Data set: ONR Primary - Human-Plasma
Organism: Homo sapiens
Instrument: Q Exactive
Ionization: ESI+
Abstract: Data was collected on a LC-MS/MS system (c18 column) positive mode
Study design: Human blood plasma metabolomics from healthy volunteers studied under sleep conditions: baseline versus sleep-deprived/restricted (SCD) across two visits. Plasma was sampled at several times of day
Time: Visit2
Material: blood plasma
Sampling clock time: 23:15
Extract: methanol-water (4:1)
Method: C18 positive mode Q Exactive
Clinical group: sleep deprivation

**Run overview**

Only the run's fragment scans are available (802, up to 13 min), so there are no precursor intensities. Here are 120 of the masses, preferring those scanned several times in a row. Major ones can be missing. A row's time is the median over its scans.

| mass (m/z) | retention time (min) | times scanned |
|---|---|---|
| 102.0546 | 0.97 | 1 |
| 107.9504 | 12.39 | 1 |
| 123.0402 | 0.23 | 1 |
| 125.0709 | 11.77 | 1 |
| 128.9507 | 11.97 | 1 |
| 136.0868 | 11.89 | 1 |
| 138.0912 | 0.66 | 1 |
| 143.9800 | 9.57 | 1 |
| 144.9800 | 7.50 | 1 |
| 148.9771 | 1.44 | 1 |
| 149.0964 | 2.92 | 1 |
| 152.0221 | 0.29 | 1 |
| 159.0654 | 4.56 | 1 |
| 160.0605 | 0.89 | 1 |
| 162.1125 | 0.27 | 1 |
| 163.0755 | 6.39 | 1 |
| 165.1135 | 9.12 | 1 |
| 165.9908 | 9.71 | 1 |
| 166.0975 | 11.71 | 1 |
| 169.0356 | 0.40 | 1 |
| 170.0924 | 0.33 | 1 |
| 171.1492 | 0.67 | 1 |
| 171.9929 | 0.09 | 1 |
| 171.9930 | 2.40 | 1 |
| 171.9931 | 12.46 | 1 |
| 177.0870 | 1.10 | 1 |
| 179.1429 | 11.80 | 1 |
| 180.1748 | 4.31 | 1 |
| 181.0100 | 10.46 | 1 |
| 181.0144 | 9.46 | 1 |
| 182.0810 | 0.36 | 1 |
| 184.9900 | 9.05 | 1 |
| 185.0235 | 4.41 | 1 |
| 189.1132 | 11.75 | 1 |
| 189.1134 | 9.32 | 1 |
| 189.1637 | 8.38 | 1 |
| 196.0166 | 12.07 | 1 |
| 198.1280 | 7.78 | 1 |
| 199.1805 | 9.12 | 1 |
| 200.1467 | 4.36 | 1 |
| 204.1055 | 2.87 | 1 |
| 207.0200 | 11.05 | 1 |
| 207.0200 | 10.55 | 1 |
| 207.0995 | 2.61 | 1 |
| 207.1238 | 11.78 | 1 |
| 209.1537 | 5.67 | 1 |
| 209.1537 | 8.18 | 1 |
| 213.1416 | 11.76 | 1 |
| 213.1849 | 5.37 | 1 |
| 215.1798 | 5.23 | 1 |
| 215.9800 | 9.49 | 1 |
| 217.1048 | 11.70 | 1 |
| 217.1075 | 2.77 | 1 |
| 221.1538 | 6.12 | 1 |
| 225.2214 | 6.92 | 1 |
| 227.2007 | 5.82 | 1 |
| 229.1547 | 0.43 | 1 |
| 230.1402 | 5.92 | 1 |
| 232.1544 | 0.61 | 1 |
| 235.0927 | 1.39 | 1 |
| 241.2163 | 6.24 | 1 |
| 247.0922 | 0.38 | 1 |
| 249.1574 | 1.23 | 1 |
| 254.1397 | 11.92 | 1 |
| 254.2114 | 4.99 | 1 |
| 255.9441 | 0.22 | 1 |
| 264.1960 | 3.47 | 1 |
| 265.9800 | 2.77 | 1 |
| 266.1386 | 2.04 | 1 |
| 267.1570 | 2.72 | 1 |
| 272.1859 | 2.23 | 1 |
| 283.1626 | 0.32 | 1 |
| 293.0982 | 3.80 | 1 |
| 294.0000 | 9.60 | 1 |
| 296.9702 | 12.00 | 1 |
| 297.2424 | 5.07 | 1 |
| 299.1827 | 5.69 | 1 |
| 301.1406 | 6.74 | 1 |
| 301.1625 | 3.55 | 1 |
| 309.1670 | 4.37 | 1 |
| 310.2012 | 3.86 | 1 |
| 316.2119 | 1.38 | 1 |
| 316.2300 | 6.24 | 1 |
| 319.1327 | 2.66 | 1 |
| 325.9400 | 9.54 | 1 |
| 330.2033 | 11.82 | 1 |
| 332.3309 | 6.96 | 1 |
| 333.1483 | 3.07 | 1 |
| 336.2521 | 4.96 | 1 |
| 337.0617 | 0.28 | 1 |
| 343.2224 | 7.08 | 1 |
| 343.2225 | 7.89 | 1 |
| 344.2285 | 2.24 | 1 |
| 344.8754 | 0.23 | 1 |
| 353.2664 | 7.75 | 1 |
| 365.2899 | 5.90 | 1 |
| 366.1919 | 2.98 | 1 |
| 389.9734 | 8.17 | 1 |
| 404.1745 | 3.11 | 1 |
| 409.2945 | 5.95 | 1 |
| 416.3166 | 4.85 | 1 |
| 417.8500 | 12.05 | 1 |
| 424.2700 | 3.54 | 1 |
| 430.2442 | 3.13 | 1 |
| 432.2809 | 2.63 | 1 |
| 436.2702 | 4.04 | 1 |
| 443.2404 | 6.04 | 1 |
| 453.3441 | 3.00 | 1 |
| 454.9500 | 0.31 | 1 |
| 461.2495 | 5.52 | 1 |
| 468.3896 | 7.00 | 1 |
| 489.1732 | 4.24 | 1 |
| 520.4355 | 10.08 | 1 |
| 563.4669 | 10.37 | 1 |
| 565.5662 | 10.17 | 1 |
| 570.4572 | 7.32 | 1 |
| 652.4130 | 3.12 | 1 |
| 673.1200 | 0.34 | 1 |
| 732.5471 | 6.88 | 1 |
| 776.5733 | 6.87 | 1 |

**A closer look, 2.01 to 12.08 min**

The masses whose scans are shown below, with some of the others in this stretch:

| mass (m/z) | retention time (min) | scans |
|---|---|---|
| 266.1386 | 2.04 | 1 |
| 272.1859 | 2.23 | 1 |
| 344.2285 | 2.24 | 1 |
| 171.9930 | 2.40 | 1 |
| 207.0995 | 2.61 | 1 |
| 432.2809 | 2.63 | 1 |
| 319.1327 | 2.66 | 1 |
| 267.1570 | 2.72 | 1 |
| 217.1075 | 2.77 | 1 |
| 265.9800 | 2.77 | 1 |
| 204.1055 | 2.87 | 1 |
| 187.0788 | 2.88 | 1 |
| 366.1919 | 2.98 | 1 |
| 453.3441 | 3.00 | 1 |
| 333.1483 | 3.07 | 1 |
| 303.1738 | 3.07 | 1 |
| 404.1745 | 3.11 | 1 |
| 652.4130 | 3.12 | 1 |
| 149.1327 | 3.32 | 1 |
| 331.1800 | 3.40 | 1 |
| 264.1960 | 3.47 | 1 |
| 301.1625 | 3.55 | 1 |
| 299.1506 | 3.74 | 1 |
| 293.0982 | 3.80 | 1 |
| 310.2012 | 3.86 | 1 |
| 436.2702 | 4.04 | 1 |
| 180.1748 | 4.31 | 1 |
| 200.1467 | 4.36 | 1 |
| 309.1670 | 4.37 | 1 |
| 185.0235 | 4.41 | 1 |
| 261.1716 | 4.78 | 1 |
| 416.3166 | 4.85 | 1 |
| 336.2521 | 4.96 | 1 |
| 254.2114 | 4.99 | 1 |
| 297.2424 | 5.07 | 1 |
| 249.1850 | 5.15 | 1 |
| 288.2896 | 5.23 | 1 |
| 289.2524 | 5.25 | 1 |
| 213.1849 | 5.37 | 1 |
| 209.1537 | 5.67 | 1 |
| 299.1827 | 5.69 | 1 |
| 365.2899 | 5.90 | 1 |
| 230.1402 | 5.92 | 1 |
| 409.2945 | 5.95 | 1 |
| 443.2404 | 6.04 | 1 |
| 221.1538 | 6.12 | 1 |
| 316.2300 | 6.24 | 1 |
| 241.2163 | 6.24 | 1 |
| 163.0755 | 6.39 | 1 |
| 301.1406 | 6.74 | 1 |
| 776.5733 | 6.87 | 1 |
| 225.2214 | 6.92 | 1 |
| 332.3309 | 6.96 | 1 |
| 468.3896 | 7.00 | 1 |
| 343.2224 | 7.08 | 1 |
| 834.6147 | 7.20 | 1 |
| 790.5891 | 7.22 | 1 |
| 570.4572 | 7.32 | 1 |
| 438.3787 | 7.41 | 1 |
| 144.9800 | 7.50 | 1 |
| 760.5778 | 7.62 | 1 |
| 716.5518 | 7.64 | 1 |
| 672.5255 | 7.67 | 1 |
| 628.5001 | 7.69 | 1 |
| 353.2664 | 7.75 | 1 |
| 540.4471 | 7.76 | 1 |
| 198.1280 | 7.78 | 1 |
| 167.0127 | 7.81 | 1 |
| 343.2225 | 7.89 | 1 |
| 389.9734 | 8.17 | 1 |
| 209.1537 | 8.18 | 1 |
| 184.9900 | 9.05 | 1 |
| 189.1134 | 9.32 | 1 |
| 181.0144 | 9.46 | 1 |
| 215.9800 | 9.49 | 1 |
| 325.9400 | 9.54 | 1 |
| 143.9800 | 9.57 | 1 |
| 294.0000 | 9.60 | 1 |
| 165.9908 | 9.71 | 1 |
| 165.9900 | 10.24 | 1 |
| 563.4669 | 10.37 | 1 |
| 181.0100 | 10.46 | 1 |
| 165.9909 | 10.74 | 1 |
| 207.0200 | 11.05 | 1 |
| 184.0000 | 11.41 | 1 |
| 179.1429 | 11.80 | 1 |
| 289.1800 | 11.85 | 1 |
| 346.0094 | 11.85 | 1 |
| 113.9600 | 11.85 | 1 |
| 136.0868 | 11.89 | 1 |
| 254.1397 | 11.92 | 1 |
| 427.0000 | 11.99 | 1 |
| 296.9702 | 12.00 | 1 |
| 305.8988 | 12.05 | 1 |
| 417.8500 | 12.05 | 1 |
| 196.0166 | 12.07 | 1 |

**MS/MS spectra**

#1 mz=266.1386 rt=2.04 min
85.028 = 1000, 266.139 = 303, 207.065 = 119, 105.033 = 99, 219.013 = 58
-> Composition C14H20NO4+; not identified further.
Peak assignments: 266.139 = C14H20NO4+ precursor; 207.065 = C11H11O4+ loss of C3H9N; 105.033 = C7H5O+ loss of C7H15NO3; 85.028 = C4H5O2+ loss of C10H15NO2

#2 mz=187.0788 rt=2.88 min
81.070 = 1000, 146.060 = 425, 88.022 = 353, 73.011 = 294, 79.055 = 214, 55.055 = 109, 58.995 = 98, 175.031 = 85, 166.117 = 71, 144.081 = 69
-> Composition C9H15O2S+; not identified further. Another ion of the same compound would help confirm this.
Peak assignments: 81.070 = C6H9+ loss of C3H6O2S; 79.055 = C6H7+ loss of C3H8O2S; 73.011 = C3H5S+ loss of C6H10O2; 58.995 = C2H3S+ loss of C7H12O2; 55.055 = C4H7+ loss of C5H8O2S

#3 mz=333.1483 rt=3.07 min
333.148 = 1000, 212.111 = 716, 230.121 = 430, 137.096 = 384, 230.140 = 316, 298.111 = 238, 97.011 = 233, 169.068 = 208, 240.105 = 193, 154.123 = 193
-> Likely formula C14H24N2O5S ([M+H]+, ion C14H25N2O5S+). Likely class: Carboxylic acids and derivatives.
Candidates for C14H24N2O5S [M+H]+, with the chance of each: O=C(O)CCCCCCCC1NC(C(=O)NCC(=O)O)CS1 (in silico), p=0.17; something else, p=0.83
Peak assignments: 333.148 = C14H25N2O5S+ precursor; 298.111 = C14H20NO4S+ loss of H2O + NH3; 240.105 = C12H18NO2S+ loss of C2H7NO3; 230.121 = C11H20NO2S+ loss of C3H5NO3; 212.111 = C11H18NOS+ loss of C3H7NO4; 169.068 = C9H13OS+ loss of C5H12N2O4; 154.123 = C9H16NO+ loss of C5H9NO4S; 137.096 = C9H13O+ loss of C5H12N2O4S; 97.011 = C5H5S+

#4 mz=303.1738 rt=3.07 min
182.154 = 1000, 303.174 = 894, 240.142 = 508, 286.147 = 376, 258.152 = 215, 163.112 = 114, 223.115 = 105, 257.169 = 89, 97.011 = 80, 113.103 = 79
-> Ion formula probably C14H27N2O3S+. Likely class: Carboxylic acids and derivatives.
Peak assignments: 303.174 = C14H27N2O3S+ precursor; 286.147 = C14H24NO3S+ loss of NH3; 258.152 = C13H24NO2S+ loss of CH3NO; 240.142 = C13H22NOS+ loss of CH5NO2; 223.115 = C13H19OS+; 182.154 = C11H20NO+ loss of C3H7NO2S; 163.112 = C11H15O+; 97.011 = C5H5S+

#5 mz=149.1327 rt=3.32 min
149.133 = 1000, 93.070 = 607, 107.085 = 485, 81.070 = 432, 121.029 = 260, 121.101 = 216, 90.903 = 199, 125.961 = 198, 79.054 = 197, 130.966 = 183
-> Likely formula C11H18O ([M+H-H2O]+, ion C11H17+). This scan alone may not settle the call.
Peak assignments: 149.133 = C11H17+ precursor; 121.101 = C9H13+ loss of C2H4; 107.085 = C8H11+ loss of C3H6; 93.070 = C7H9+ loss of C4H8; 81.070 = C6H9+ loss of C5H8; 79.054 = C6H7+ loss of C5H10

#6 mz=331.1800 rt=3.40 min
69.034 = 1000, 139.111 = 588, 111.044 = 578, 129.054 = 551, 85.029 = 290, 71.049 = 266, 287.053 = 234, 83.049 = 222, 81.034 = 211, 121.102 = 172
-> Small ions: 129.054 C6H9O3+, 121.102 C9H13+, 111.044 C6H7O2+, 85.029 C4H5O2+, 83.049 C5H7O+, 81.034 C5H5O+, 71.049 C4H7O+, 69.034 C4H5O+.

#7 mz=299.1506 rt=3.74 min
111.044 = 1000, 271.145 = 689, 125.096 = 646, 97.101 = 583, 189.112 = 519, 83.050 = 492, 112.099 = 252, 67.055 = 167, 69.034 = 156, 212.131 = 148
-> Formula C16H18N4O2 ([M+H]+), rings plus double bonds: 10. No structure assigned.
Peak assignments: 212.131 = C14H16N2+•; 125.096 = C8H13O+ loss of C8H6N4O; 111.044 = C6H7O2+ loss of C10H12N4; 97.101 = C7H13+; 83.050 = C5H7O+; 69.034 = C4H5O+; 67.055 = C5H7+

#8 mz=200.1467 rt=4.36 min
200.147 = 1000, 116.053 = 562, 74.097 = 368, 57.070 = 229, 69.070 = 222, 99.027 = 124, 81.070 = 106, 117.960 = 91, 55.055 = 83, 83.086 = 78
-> Composition C11H22NS+; not identified further.
Peak assignments: 200.147 = C11H22NS+ precursor; 116.053 = C5H10NS+ loss of C6H12; 99.027 = C5H7S+ loss of C6H15N; 83.086 = C6H11+ loss of C5H11NS; 81.070 = C6H9+ loss of C5H13NS; 74.097 = C4H12N+ loss of C7H10S; 69.070 = C5H9+ loss of C6H13NS; 57.070 = C4H9+ loss of C7H13NS; 55.055 = C4H7+ loss of C7H15NS

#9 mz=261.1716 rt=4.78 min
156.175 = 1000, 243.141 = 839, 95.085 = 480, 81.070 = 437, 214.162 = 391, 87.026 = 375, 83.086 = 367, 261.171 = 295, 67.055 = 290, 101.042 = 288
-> Ion formula probably C13H26NO2S+. The selected precursor is its M+1 isotope peak.

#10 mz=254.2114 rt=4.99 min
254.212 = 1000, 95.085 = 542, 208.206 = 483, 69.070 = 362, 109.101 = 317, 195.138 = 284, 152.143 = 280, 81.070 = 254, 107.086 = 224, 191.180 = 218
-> Composition C15H28NO2+; not identified further.
Peak assignments: 254.212 = C15H28NO2+ precursor; 208.206 = C14H26N+ loss of CH2O2; 195.138 = C12H19O2+ loss of C3H9N; 191.180 = C14H23+ loss of CH5NO2; 152.143 = C10H18N+ loss of C5H10O2; 109.101 = C8H13+ loss of C7H15NO2; 107.086 = C8H11+ loss of C7H17NO2; 95.085 = C7H11+ loss of C8H17NO2; 81.070 = C6H9+ loss of C9H19NO2; 69.070 = C5H9+ loss of C10H19NO2

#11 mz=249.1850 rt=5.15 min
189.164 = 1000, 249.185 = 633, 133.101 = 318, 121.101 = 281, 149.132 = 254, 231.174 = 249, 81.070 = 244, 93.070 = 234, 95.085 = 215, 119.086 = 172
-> Composition C16H25O2+; not identified further.
Peak assignments: 249.185 = C16H25O2+ precursor; 231.174 = C16H23O+ loss of H2O; 189.164 = C14H21+ loss of C2H4O2; 149.132 = C11H17+ loss of C5H8O2; 133.101 = C10H13+ loss of C6H12O2; 121.101 = C9H13+ loss of C7H12O2; 119.086 = C9H11+ loss of C7H14O2; 95.085 = C7H11+ loss of C9H14O2; 93.070 = C7H9+ loss of C9H16O2; 81.070 = C6H9+ loss of C10H16O2

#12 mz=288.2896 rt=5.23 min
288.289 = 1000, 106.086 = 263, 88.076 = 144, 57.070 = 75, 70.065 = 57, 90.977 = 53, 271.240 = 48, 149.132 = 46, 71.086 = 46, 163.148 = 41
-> Ion formula probably C17H38NO2+.
Peak assignments: 288.289 = C17H38NO2+ precursor; 149.132 = C11H17+; 106.086 = C4H12NO2+ loss of C13H26; 88.076 = C4H10NO+; 71.086 = C5H11+; 70.065 = C4H8N+; 57.070 = C4H9+

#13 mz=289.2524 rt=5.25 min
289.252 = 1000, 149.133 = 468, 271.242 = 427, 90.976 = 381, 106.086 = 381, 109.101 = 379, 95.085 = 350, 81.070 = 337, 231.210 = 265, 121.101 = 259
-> Mass differences fit H2O to 271.242. Small ions: 149.133 C11H17+, 121.101 C9H13+, 109.101 C8H13+, 95.085 C7H11+, 81.070 C6H9+.

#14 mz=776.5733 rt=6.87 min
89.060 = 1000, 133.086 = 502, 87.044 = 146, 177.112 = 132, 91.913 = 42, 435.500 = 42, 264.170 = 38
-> Ion formula probably C38H82NO14+. Likely class: Organooxygen compounds.
Candidates for C38H78O14 [M+NH4]+, with the chance of each: CCCCCCCCCCCCOCCOCCOCCOCCOCCOCCOCCOCCOCCOCCOCCOCCOCCO, p=0.42; something else, p=0.58
Peak assignments: 177.112 = C8H17O4+; 133.086 = C6H13O3+; 89.060 = C4H9O2+; 87.044 = C4H7O2+

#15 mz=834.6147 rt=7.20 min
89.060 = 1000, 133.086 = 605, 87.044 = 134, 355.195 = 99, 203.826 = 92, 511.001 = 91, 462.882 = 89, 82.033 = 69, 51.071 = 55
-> Tentatively CCCCCCCCCCCCCOCCOCCOCCOCCOCCOCCOCCOCCOCCOCCOCCOCCOCCOCCO or a related isomer (C41H84O15, [M+NH4]+).
Peak assignments: 355.195 = C15H31O9+; 133.086 = C6H13O3+; 89.060 = C4H9O2+; 87.044 = C4H7O2+

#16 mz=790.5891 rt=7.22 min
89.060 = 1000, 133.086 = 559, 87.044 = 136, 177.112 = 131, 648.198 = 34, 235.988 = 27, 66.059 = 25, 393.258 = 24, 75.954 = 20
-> Ion formula probably C39H84NO14+.
Candidates for C39H80O14 [M+NH4]+, with the chance of each: CCCCCCCCCCCCCOCCOCCOCCOCCOCCOCCOCCOCCOCCOCCOCCOCCOCCO, p=0.47; something else, p=0.53
Peak assignments: 177.112 = C8H17O4+; 133.086 = C6H13O3+; 89.060 = C4H9O2+; 87.044 = C4H7O2+

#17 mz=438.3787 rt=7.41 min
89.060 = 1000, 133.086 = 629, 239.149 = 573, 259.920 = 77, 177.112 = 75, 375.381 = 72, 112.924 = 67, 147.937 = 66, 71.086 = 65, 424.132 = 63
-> Likely formula C23H48O6 ([M+NH4]+, ion C23H52NO6+). Likely class: Organooxygen compounds.
Candidates for C23H48O6 [M+NH4]+, with the chance of each: 2-[2-[2-[2-(2-tridecoxyethoxy)ethoxy]ethoxy]ethoxy]ethanol, CCCCCCCCCCCCCOCCOCCOCCOCCOCCO, p=0.13; CCCCCCCCCCCC(C)OCCOCCOCCOCCOCCO (in silico), p=0.08; CCCCCCCC(CCCCC)OCCOCCOCCOCCOCCO, p=0.03; something else, p=0.76
Peak assignments: 239.149 = C10H23O6+ loss of C13H29N; 71.086 = C5H11+

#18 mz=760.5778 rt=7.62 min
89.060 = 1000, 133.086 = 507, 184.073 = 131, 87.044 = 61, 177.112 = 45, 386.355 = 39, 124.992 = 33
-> Tentatively CCCCCCCCCCCCCCOCCOCCOCCOCCOCCOCCOCCOCCOCCOCCOCCOCCO or a related isomer (C38H78O13, [M+NH4]+). Likely class: Organooxygen compounds.
Peak assignments: 177.112 = C8H17O4+; 133.086 = C6H13O3+; 89.060 = C4H9O2+; 87.044 = C4H7O2+

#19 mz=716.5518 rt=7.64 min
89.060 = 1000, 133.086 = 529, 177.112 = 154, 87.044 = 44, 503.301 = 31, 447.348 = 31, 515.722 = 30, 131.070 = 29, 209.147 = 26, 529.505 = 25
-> Likely formula C36H74O12 ([M+NH4]+, ion C36H78NO12+). Likely class: Organooxygen compounds.
Candidates for C36H74O12 [M+NH4]+, with the chance of each: CCCCCCCCCCCCCCOCCOCCOCCOCCOCCOCCOCCOCCOCCOCCOCCO, p=0.46; something else, p=0.54
Peak assignments: 177.112 = C8H17O4+; 133.086 = C6H13O3+; 89.060 = C4H9O2+; 87.044 = C4H7O2+

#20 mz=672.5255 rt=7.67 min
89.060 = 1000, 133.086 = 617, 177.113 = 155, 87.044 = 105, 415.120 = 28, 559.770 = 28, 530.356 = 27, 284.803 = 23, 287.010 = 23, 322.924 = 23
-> Likely formula C34H70O11 ([M+NH4]+, ion C34H74NO11+). Likely class: Organooxygen compounds.
Candidates for C34H70O11 [M+NH4]+, with the chance of each: CCCCCCCCCCCCCCOCCOCCOCCOCCOCCOCCOCCOCCOCCOCCO, p=0.28; CCCCCCCCCCCCC(C)OCCOCCOCCOCCOCCOCCOCCOCCOCCOCCO (in silico), p=0.05; something else, p=0.67
Peak assignments: 177.113 = C8H17O4+; 133.086 = C6H13O3+; 89.060 = C4H9O2+; 87.044 = C4H7O2+

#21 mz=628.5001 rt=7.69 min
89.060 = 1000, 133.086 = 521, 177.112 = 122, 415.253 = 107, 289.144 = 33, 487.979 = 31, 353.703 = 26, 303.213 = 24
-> Tentatively CCCCCCCCCCCCCCOCCOCCOCCOCCOCCOCCOCCOCCOCCO or a related isomer (C32H66O10, [M+NH4]+). Likely class: Organooxygen compounds.
Peak assignments: 415.253 = C18H39O10+; 177.112 = C8H17O4+; 133.086 = C6H13O3+; 89.060 = C4H9O2+

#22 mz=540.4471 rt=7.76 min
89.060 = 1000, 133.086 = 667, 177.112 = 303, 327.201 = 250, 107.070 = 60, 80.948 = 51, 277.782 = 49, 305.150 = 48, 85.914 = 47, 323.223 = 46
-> Tentatively CCCCCCCCCCCCCCOCCOCCOCCOCCOCCOCCOCCO or a related isomer (C28H58O8, [M+NH4]+). Likely class: Organooxygen compounds.
Peak assignments: 327.201 = C14H31O8+; 107.070 = C4H11O3+

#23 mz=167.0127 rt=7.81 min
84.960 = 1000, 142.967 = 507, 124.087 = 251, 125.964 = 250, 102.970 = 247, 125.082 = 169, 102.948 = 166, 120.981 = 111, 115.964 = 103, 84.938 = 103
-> Likely inorganic or metal-containing ion.

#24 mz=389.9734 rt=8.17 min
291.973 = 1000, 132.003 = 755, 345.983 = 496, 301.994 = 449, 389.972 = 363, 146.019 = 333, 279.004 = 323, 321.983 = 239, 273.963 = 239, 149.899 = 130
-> Mass differences fit CO2 to 345.983. Candidate ion formulas, none certain: C10H9NNaO12S+, score 0.11.

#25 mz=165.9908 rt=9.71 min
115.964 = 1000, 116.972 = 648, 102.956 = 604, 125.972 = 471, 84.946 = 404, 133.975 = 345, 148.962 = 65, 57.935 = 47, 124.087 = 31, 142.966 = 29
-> Likely inorganic or metal-containing ion.

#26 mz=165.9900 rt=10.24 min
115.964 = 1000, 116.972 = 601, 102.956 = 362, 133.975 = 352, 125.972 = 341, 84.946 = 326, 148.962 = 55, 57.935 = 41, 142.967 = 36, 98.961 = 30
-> Likely inorganic or metal-containing ion.

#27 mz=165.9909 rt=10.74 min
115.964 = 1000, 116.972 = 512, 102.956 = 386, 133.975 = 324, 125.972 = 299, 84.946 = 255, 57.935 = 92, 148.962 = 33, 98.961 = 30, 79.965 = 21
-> Likely inorganic or metal-containing ion.

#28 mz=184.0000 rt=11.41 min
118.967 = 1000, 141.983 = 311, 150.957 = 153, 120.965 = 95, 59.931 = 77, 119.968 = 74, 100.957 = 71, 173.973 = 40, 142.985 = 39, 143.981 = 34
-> Likely inorganic or metal-containing ion.

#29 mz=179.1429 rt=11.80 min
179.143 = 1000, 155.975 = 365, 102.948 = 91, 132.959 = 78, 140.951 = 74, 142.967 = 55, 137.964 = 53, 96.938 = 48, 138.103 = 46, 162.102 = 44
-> Ion formula probably C12H19O+. This spectrum alone may not be enough to confirm it.

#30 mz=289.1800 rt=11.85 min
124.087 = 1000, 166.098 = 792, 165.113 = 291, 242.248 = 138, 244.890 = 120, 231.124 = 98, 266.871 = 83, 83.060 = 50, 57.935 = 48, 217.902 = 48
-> Ion formula probably C18H25O3+. This spectrum alone may not be enough to confirm it.

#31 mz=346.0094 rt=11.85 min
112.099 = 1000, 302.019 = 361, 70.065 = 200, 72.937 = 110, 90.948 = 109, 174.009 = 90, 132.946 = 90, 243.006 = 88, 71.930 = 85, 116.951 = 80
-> Probably not a sample metabolite as such: iron adduct ion, FeC10H14N2O8+.

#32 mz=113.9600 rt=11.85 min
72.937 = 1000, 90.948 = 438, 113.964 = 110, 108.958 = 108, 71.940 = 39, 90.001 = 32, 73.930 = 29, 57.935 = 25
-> Likely inorganic or metal-containing ion.

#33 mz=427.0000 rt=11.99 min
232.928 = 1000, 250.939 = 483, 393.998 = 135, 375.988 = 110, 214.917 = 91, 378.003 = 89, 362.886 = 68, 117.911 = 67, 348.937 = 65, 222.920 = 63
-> Likely inorganic or metal-containing ion.

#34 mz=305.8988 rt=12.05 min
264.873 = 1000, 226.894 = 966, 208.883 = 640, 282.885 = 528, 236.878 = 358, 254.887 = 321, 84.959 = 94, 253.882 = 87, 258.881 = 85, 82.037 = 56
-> Likely inorganic or metal-containing ion.

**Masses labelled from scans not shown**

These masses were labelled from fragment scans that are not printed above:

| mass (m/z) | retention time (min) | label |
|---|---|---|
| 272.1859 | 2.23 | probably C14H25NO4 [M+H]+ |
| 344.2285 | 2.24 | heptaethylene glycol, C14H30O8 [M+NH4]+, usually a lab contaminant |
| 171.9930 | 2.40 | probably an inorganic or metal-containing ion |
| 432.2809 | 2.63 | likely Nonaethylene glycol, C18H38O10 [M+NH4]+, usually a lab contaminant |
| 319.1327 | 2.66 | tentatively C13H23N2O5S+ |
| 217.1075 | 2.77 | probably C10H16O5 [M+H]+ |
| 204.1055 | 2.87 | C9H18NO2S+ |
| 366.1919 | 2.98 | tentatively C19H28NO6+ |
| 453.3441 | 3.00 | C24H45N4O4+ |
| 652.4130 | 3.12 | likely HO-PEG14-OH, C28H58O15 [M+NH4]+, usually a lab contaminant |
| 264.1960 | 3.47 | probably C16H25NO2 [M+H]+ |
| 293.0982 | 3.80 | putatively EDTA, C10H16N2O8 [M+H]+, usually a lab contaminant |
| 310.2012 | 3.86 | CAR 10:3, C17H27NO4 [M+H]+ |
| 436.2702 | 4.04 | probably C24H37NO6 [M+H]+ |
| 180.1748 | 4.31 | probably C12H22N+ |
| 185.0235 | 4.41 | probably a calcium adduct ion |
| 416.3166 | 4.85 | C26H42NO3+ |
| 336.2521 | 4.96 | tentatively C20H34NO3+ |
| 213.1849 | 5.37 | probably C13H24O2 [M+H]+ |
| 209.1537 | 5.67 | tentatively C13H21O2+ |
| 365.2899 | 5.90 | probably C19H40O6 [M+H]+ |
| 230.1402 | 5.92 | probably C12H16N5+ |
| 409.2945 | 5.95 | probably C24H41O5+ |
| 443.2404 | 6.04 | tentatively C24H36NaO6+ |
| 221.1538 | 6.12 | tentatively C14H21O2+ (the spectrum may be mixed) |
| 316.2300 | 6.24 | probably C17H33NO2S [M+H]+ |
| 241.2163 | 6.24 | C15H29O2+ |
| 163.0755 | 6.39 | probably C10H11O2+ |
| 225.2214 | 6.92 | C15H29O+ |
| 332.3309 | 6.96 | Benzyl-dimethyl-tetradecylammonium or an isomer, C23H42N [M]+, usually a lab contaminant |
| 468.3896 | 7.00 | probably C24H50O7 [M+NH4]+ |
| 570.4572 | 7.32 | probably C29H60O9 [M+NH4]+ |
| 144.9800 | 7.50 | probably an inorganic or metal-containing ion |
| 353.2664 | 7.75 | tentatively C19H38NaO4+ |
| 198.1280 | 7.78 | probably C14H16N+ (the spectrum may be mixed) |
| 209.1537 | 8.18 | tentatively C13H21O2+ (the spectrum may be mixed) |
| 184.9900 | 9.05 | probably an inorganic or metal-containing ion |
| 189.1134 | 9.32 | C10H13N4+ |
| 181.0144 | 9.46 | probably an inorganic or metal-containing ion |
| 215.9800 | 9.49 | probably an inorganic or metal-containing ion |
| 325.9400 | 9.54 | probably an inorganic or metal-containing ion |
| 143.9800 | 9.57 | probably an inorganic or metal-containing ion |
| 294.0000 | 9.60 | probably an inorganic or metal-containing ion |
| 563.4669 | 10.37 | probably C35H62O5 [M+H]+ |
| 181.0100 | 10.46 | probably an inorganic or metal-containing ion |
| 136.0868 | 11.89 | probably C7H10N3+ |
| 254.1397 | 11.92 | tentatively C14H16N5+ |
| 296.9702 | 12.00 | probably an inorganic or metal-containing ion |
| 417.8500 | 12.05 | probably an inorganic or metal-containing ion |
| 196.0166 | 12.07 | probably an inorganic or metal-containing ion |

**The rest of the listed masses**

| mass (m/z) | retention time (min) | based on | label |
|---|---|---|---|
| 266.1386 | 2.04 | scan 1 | C14H20NO4+ |
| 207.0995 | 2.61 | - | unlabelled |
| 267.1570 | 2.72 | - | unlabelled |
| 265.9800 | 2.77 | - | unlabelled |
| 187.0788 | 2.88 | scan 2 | probably C9H15O2S+ |
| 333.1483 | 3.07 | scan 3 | probably C14H24N2O5S [M+H]+ |
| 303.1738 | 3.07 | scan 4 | tentatively C14H27N2O3S+ |
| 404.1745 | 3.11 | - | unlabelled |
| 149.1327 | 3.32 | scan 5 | probably C11H18O [M+H-H2O]+ |
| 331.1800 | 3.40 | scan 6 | unlabelled |
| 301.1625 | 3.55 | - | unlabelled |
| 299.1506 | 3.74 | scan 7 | probably C16H18N4O2 [M+H]+ |
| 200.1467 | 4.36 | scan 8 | C11H22NS+ |
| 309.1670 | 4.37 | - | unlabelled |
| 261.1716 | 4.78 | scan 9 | perhaps an isotope peak of C13H26NO2S+ |
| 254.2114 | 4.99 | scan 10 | C15H28NO2+ |
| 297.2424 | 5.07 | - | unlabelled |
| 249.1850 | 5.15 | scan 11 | C16H25O2+ |
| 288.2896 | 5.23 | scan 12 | tentatively C17H38NO2+ |
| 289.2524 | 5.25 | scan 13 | unlabelled |
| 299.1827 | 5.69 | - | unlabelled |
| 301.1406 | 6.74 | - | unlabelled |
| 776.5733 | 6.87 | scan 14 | tentatively C38H82NO14+ |
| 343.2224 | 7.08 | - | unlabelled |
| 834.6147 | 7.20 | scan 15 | tentatively CCCCCCCCCCCCCOCCOCCOCCOCCOCCOCCOCCOCCOCCOCCOCCOCCOCCOCCO or an isomer, C41H84O15 [M+NH4]+, usually a lab contaminant |
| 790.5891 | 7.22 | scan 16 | tentatively C39H84NO14+ |
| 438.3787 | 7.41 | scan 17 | probably C23H48O6 [M+NH4]+ |
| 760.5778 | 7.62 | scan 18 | tentatively CCCCCCCCCCCCCCOCCOCCOCCOCCOCCOCCOCCOCCOCCOCCOCCOCCO or an isomer, C38H78O13 [M+NH4]+, usually a lab contaminant |
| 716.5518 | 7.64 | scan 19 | probably C36H74O12 [M+NH4]+ |
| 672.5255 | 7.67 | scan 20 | probably C34H70O11 [M+NH4]+ |
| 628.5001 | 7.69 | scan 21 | tentatively CCCCCCCCCCCCCCOCCOCCOCCOCCOCCOCCOCCOCCOCCO or an isomer, C32H66O10 [M+NH4]+, usually a lab contaminant |
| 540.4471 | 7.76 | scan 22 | tentatively CCCCCCCCCCCCCCOCCOCCOCCOCCOCCOCCOCCO or an isomer, C28H58O8 [M+NH4]+, usually a lab contaminant |
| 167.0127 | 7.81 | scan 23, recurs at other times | probably an inorganic or metal-containing ion (perhaps background, or a peak's tail) |
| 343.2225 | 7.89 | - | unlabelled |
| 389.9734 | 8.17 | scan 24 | unlabelled |
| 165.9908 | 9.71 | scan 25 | probably an inorganic or metal-containing ion |
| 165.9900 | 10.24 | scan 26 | probably an inorganic or metal-containing ion |
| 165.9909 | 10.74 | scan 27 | probably an inorganic or metal-containing ion |
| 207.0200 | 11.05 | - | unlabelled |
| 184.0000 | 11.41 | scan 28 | probably an inorganic or metal-containing ion |
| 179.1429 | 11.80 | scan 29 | tentatively C12H19O+ |
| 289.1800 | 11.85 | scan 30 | tentatively C18H25O3+ |
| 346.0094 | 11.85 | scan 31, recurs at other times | probably an iron adduct ion (perhaps background, or a peak's tail) |
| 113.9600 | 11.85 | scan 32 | probably an inorganic or metal-containing ion |
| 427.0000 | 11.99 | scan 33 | probably an inorganic or metal-containing ion |
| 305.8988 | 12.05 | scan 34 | probably an inorganic or metal-containing ion |